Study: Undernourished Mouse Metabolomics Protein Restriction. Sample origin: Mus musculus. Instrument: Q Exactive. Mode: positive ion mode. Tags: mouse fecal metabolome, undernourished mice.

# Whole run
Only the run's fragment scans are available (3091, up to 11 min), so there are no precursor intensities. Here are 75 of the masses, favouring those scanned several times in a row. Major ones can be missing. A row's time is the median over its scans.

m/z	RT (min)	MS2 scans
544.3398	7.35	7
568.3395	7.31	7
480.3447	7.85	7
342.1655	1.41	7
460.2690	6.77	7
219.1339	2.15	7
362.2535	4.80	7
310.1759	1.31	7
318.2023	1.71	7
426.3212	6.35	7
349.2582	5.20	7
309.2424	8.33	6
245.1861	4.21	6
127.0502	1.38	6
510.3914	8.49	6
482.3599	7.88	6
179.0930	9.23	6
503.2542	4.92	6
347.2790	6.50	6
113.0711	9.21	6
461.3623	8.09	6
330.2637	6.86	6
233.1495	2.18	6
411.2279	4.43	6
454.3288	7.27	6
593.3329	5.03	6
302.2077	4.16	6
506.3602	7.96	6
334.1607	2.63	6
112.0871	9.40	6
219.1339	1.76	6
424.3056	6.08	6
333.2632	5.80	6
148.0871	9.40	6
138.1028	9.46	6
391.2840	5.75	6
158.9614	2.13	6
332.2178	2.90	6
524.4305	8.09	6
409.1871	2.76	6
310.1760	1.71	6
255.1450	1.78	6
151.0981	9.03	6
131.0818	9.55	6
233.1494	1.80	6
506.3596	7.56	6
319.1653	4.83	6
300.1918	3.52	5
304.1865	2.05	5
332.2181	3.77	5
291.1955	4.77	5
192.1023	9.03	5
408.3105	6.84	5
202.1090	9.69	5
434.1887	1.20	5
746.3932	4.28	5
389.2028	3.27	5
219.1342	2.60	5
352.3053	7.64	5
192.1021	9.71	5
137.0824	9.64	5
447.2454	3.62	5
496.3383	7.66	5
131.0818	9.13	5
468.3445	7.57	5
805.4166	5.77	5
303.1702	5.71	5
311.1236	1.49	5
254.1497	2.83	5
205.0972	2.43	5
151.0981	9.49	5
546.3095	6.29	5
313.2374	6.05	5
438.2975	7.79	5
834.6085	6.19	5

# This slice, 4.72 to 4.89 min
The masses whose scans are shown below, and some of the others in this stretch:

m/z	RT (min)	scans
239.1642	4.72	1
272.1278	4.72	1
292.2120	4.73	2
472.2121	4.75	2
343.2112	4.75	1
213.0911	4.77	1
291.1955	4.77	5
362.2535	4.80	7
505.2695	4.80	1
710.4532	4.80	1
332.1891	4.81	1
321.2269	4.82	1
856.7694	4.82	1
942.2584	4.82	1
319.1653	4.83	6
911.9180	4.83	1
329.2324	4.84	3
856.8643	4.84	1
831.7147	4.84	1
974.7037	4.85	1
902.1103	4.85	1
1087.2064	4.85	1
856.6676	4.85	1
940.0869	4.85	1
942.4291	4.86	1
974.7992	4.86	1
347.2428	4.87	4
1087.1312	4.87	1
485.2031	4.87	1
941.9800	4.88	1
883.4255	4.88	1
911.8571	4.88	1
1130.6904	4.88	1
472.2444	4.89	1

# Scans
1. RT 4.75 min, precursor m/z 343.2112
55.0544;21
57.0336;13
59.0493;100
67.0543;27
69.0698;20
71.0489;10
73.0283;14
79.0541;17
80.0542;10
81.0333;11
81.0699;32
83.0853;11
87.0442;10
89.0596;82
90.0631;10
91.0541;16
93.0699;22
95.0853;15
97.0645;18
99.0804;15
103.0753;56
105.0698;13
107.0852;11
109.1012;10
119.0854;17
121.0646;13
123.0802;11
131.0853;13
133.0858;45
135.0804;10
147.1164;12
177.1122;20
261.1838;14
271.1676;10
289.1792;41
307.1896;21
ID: Ion formula C18H31O6+; adduct and structure open. Confidence 0.97.
Annotated peaks: 55.0544 C4H7+ | 57.0336 C3H5O+ | 59.0493 C3H7O+ | 67.0543 C5H7+ | 69.0698 C5H9+ | 71.0489 C4H7O+ | 73.0283 C3H5O2+ | 79.0541 C6H7+ | 81.0333 C5H5O+ | 81.0699 C6H9+ | 83.0853 C6H11+ | 87.0442 C4H7O2+ | 89.0596 C4H9O2+ | 91.0541 C7H7+ | 93.0699 C7H9+ | 95.0853 C7H11+ | 97.0645 C6H9O+ | 99.0804 C6H11O+ | 103.0753 C5H11O2+ | 105.0698 C8H9+ | 107.0852 C8H11+ | 109.1012 C8H13+ | 119.0854 C9H11+ | 121.0646 C8H9O+ | 123.0802 C8H11O+ | 131.0853 C10H11+ | 133.0858 C6H13O3+ | 135.0804 C9H11O+ | 147.1164 C11H15+ | 177.1122 C8H17O4+ | 261.1838 C17H25O2+ | 289.1792 C18H25O3+ | 307.1896 C18H27O4+

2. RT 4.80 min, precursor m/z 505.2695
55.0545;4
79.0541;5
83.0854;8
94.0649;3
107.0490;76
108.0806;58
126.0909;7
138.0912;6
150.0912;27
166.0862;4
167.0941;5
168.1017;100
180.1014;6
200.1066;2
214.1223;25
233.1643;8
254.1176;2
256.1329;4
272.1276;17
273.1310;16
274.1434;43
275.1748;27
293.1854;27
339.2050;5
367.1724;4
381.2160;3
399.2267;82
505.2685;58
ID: Tentative composition C30H37N2O5+. Confidence 0.77.
Annotated peaks: 55.0545 C4H7+ | 79.0541 C6H7+ | 83.0854 C6H11+ | 107.0490 C7H7O+ | 108.0806 C7H10N+ | 126.0909 C7H12NO+ | 138.0912 C8H12NO+ | 150.0912 C9H12NO+ | 166.0862 C9H12NO2+ | 168.1017 C9H14NO2+ | 180.1014 C10H14NO2+ | 214.1223 C14H16NO+ | 233.1643 C14H21N2O+ | 272.1276 C16H18NO3+ | 274.1434 C16H20NO3+ | 275.1748 C16H23N2O2+ | 293.1854 C16H25N2O3+ | 339.2050 C21H27N2O2+ | 399.2267 C23H31N2O4+ | 505.2685 C30H37N2O5+ precursor

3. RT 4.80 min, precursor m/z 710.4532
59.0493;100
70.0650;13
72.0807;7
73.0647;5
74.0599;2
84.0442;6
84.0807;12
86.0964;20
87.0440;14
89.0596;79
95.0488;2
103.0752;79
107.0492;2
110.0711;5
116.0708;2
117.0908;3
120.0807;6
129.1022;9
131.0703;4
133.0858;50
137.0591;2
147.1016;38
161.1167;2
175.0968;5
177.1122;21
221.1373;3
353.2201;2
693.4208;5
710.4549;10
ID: [M+NH4]+ of C31H64O16; best candidate, uncertain: COCCOCCOCCOCCOCCOCCOCCOCCOCCOCCOCCOCCOCCOCCOCCO. Confidence 0.51. Likely class: Organooxygen compounds.
Ranked candidates for C31H64O16 [M+NH4]+: COCCOCCOCCOCCOCCOCCOCCOCCOCCOCCOCCOCCOCCOCCOCCO, p=51% | other, p=49%
Annotated peaks: 59.0493 C3H7O+ | 73.0647 C4H9O+ | 87.0440 C4H7O2+ | 89.0596 C4H9O2+ | 103.0752 C5H11O2+ | 133.0858 C6H13O3+ | 147.1016 C7H15O3+ | 175.0968 C8H15O4+ | 177.1122 C8H17O4+ | 710.4549 C31H68NO16+ precursor

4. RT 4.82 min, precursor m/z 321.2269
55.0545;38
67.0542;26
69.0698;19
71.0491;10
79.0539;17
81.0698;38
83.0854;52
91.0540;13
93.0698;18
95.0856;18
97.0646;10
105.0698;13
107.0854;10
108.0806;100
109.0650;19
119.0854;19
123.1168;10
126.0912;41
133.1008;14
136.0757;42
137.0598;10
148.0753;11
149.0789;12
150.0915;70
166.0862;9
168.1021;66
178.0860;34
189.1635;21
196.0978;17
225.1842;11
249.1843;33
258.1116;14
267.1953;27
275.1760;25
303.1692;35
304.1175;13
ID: Ion formula C16H33O6+; adduct and structure open. This scan alone may not settle the call. Much of the strong signal is not assigned to this ion.

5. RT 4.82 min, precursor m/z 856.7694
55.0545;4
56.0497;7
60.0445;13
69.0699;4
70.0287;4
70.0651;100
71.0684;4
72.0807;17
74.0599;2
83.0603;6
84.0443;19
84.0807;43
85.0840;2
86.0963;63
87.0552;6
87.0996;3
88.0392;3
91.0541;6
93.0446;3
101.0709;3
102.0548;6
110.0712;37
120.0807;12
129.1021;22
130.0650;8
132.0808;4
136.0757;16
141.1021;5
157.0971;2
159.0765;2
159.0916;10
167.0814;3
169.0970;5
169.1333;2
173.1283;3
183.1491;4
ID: Fragments with one fitting formula: 159.0916 C10H11N2+, 141.1021 C7H13N2O+, 136.0757 C8H10NO+, 130.0650 C9H8N+, 129.1021 C6H13N2O+, 120.0807 C8H10N+, 110.0712 C5H8N3+, 102.0548 C4H8NO2+, 91.0541 C7H7+, 87.0552 C3H7N2O+, 86.0963 C5H12N+, 84.0807 C5H10N+, 84.0443 C4H6NO+, 83.0603 C4H7N2+, 72.0807 C4H10N+, 70.0651 C4H8N+, 60.0445 C2H6NO+, 56.0497 C3H6N+.

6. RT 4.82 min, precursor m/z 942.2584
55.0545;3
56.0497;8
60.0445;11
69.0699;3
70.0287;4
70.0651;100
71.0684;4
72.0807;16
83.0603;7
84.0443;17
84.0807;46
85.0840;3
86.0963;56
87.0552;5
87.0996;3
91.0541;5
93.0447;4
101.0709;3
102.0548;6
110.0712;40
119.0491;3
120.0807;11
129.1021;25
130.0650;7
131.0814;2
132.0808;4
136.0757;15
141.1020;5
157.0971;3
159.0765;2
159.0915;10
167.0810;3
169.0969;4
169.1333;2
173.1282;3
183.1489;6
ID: Fragments with one fitting formula: 159.0915 C10H11N2+, 141.1020 C7H13N2O+, 136.0757 C8H10NO+, 130.0650 C9H8N+, 129.1021 C6H13N2O+, 120.0807 C8H10N+, 110.0712 C5H8N3+, 102.0548 C4H8NO2+, 87.0552 C3H7N2O+, 86.0963 C5H12N+, 84.0807 C5H10N+, 84.0443 C4H6NO+, 83.0603 C4H7N2+, 72.0807 C4H10N+, 70.0651 C4H8N+, 60.0445 C2H6NO+, 56.0497 C3H6N+.

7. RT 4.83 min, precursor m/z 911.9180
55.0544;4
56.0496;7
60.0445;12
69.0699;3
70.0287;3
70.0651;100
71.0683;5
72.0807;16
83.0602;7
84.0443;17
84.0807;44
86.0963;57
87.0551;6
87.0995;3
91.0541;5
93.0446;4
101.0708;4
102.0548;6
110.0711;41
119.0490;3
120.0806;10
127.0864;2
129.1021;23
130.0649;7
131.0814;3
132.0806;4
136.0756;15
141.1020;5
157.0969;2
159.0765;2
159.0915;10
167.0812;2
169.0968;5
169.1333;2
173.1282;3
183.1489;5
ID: Fragments with one fitting formula: 159.0915 C10H11N2+, 136.0756 C8H10NO+, 130.0649 C9H8N+, 129.1021 C6H13N2O+, 120.0806 C8H10N+, 110.0711 C5H8N3+, 102.0548 C4H8NO2+, 91.0541 C7H7+, 87.0551 C3H7N2O+, 86.0963 C5H12N+, 84.0807 C5H10N+, 84.0443 C4H6NO+, 83.0602 C4H7N2+, 72.0807 C4H10N+, 70.0651 C4H8N+, 60.0445 C2H6NO+, 56.0496 C3H6N+.

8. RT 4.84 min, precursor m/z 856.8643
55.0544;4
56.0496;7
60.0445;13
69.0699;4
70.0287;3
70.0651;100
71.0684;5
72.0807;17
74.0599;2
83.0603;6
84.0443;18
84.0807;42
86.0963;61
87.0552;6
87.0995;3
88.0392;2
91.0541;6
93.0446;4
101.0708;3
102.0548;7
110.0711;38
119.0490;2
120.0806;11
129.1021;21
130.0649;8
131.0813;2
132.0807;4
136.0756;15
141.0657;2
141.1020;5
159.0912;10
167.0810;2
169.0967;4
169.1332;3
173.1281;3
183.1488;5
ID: Fragments with one fitting formula: 159.0912 C10H11N2+, 136.0756 C8H10NO+, 130.0649 C9H8N+, 129.1021 C6H13N2O+, 120.0806 C8H10N+, 110.0711 C5H8N3+, 102.0548 C4H8NO2+, 91.0541 C7H7+, 87.0552 C3H7N2O+, 86.0963 C5H12N+, 84.0807 C5H10N+, 84.0443 C4H6NO+, 83.0603 C4H7N2+, 72.0807 C4H10N+, 70.0651 C4H8N+, 60.0445 C2H6NO+, 56.0496 C3H6N+.

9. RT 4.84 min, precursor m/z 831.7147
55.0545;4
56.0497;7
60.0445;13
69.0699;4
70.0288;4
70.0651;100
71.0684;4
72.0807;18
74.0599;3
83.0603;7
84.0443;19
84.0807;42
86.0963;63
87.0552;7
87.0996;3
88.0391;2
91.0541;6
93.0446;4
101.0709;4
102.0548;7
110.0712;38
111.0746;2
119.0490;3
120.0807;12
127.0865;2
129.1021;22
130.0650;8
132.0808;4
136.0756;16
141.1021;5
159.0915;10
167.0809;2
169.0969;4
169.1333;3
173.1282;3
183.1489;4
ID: Fragments with one fitting formula: 159.0915 C10H11N2+, 136.0756 C8H10NO+, 130.0650 C9H8N+, 129.1021 C6H13N2O+, 120.0807 C8H10N+, 110.0712 C5H8N3+, 102.0548 C4H8NO2+, 91.0541 C7H7+, 87.0552 C3H7N2O+, 86.0963 C5H12N+, 84.0807 C5H10N+, 84.0443 C4H6NO+, 83.0603 C4H7N2+, 72.0807 C4H10N+, 70.0651 C4H8N+, 60.0445 C2H6NO+, 56.0497 C3H6N+.

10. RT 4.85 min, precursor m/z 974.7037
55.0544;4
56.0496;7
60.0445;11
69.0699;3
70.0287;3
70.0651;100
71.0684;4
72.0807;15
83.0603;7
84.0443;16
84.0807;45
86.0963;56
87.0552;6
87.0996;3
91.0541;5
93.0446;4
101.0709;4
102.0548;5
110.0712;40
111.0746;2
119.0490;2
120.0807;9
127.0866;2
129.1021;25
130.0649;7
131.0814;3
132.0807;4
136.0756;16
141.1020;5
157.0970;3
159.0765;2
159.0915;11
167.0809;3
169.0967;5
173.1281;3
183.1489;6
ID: Fragments with one fitting formula: 159.0915 C10H11N2+, 141.1020 C7H13N2O+, 136.0756 C8H10NO+, 130.0649 C9H8N+, 129.1021 C6H13N2O+, 120.0807 C8H10N+, 110.0712 C5H8N3+, 102.0548 C4H8NO2+, 91.0541 C7H7+, 87.0552 C3H7N2O+, 86.0963 C5H12N+, 84.0807 C5H10N+, 84.0443 C4H6NO+, 83.0603 C4H7N2+, 72.0807 C4H10N+, 70.0651 C4H8N+, 60.0445 C2H6NO+, 56.0496 C3H6N+.

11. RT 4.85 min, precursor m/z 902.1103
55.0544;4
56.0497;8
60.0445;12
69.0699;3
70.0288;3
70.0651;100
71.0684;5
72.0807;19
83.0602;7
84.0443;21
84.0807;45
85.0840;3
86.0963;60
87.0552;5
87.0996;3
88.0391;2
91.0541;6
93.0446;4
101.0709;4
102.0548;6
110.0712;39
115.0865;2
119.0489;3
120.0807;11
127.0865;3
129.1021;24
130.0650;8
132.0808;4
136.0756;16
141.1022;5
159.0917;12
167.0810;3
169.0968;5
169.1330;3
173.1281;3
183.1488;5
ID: Fragments with one fitting formula: 159.0917 C10H11N2+, 136.0756 C8H10NO+, 130.0650 C9H8N+, 129.1021 C6H13N2O+, 120.0807 C8H10N+, 110.0712 C5H8N3+, 102.0548 C4H8NO2+, 91.0541 C7H7+, 87.0552 C3H7N2O+, 86.0963 C5H12N+, 84.0807 C5H10N+, 84.0443 C4H6NO+, 83.0602 C4H7N2+, 72.0807 C4H10N+, 70.0651 C4H8N+, 60.0445 C2H6NO+, 56.0497 C3H6N+.

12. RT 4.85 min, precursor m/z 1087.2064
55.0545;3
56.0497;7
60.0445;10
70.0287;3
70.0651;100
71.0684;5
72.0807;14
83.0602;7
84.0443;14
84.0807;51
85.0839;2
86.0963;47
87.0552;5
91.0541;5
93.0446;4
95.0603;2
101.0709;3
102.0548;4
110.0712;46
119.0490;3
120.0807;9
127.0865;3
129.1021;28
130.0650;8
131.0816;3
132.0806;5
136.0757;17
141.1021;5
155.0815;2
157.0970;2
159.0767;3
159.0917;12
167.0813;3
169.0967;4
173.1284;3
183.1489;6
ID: Fragments with one fitting formula: 159.0917 C10H11N2+, 136.0757 C8H10NO+, 132.0806 C9H10N+, 130.0650 C9H8N+, 129.1021 C6H13N2O+, 120.0807 C8H10N+, 110.0712 C5H8N3+, 91.0541 C7H7+, 86.0963 C5H12N+, 84.0807 C5H10N+, 84.0443 C4H6NO+, 83.0602 C4H7N2+, 72.0807 C4H10N+, 70.0651 C4H8N+, 60.0445 C2H6NO+, 56.0497 C3H6N+.

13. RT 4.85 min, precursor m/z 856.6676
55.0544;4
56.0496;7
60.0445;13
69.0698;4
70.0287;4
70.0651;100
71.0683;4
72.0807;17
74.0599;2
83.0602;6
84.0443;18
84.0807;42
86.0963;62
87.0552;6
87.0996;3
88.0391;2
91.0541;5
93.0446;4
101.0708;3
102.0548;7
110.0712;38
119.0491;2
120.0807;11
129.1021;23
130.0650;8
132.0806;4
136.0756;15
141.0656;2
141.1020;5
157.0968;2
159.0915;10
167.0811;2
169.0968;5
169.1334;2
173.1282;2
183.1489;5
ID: Fragments with one fitting formula: 159.0915 C10H11N2+, 141.1020 C7H13N2O+, 136.0756 C8H10NO+, 130.0650 C9H8N+, 129.1021 C6H13N2O+, 120.0807 C8H10N+, 110.0712 C5H8N3+, 102.0548 C4H8NO2+, 91.0541 C7H7+, 87.0552 C3H7N2O+, 86.0963 C5H12N+, 84.0807 C5H10N+, 84.0443 C4H6NO+, 83.0602 C4H7N2+, 72.0807 C4H10N+, 70.0651 C4H8N+, 60.0445 C2H6NO+, 56.0496 C3H6N+.

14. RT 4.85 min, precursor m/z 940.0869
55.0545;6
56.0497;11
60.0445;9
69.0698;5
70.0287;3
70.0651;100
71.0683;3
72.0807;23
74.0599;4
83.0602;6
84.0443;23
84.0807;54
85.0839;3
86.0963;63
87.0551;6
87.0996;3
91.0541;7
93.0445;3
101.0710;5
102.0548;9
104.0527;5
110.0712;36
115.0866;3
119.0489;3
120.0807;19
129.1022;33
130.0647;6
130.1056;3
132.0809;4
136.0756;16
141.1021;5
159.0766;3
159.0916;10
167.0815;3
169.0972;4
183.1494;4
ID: Fragments with one fitting formula: 159.0916 C10H11N2+, 136.0756 C8H10NO+, 130.0647 C9H8N+, 129.1022 C6H13N2O+, 120.0807 C8H10N+, 110.0712 C5H8N3+, 102.0548 C4H8NO2+, 101.0710 C4H9N2O+, 91.0541 C7H7+, 87.0551 C3H7N2O+, 86.0963 C5H12N+, 84.0807 C5H10N+, 84.0443 C4H6NO+, 83.0602 C4H7N2+, 72.0807 C4H10N+, 70.0651 C4H8N+, 69.0698 C5H9+, 60.0445 C2H6NO+, 56.0497 C3H6N+, 55.0545 C4H7+.

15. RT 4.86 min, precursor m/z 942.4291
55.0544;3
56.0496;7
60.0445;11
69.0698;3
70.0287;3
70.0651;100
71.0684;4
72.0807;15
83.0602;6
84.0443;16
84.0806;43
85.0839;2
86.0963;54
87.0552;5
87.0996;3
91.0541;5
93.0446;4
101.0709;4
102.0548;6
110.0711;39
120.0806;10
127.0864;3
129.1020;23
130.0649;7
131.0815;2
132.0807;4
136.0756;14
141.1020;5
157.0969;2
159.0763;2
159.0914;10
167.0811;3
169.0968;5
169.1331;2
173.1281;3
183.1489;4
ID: Fragments with one fitting formula: 159.0914 C10H11N2+, 136.0756 C8H10NO+, 130.0649 C9H8N+, 129.1020 C6H13N2O+, 120.0806 C8H10N+, 110.0711 C5H8N3+, 102.0548 C4H8NO2+, 91.0541 C7H7+, 87.0552 C3H7N2O+, 86.0963 C5H12N+, 84.0806 C5H10N+, 84.0443 C4H6NO+, 83.0602 C4H7N2+, 72.0807 C4H10N+, 70.0651 C4H8N+, 60.0445 C2H6NO+, 56.0496 C3H6N+.

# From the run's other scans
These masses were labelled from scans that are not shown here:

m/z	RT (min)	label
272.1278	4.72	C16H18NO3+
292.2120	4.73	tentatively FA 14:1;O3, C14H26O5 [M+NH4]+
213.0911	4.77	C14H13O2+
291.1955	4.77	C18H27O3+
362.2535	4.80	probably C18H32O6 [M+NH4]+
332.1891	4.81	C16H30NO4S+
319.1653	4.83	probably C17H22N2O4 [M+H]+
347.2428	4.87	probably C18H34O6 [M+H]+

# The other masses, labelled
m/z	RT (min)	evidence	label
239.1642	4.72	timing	probably [M+H-2H2O]+ of the molecule that gives 292.2120 (tentatively FA 14:1;O3)
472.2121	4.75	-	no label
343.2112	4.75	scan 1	C18H31O6+
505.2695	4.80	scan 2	tentatively C30H37N2O5+
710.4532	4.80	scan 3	tentatively COCCOCCOCCOCCOCCOCCOCCOCCOCCOCCOCCOCCOCCOCCOCCO, C31H64O16 [M+NH4]+, usually a lab contaminant
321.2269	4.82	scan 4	probably C16H33O6+ (the spectrum may be mixed)
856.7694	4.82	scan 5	no label
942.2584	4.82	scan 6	no label
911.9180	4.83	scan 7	no label
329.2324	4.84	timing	probably [M+H-H2O]+ of the molecule that gives 347.2428 (C18H34O6)
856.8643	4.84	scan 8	no label
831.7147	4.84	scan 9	no label
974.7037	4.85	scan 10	no label
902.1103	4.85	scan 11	no label
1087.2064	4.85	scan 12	no label
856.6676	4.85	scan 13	no label
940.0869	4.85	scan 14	no label
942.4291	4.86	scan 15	no label
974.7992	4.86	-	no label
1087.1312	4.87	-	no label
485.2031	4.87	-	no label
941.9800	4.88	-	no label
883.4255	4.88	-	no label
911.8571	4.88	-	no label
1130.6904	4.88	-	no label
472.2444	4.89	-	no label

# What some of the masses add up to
- At 4.73 min, 2 masses probably come from one molecule, tentatively FA 14:1;O3 (C14H26O5): 292.2120 [M+NH4]+ and 239.1642 [M+H-2H2O]+.
- At 4.87 min, 2 masses probably come from one molecule, C18H34O6: 347.2428 [M+H]+ and 329.2324 [M+H-H2O]+.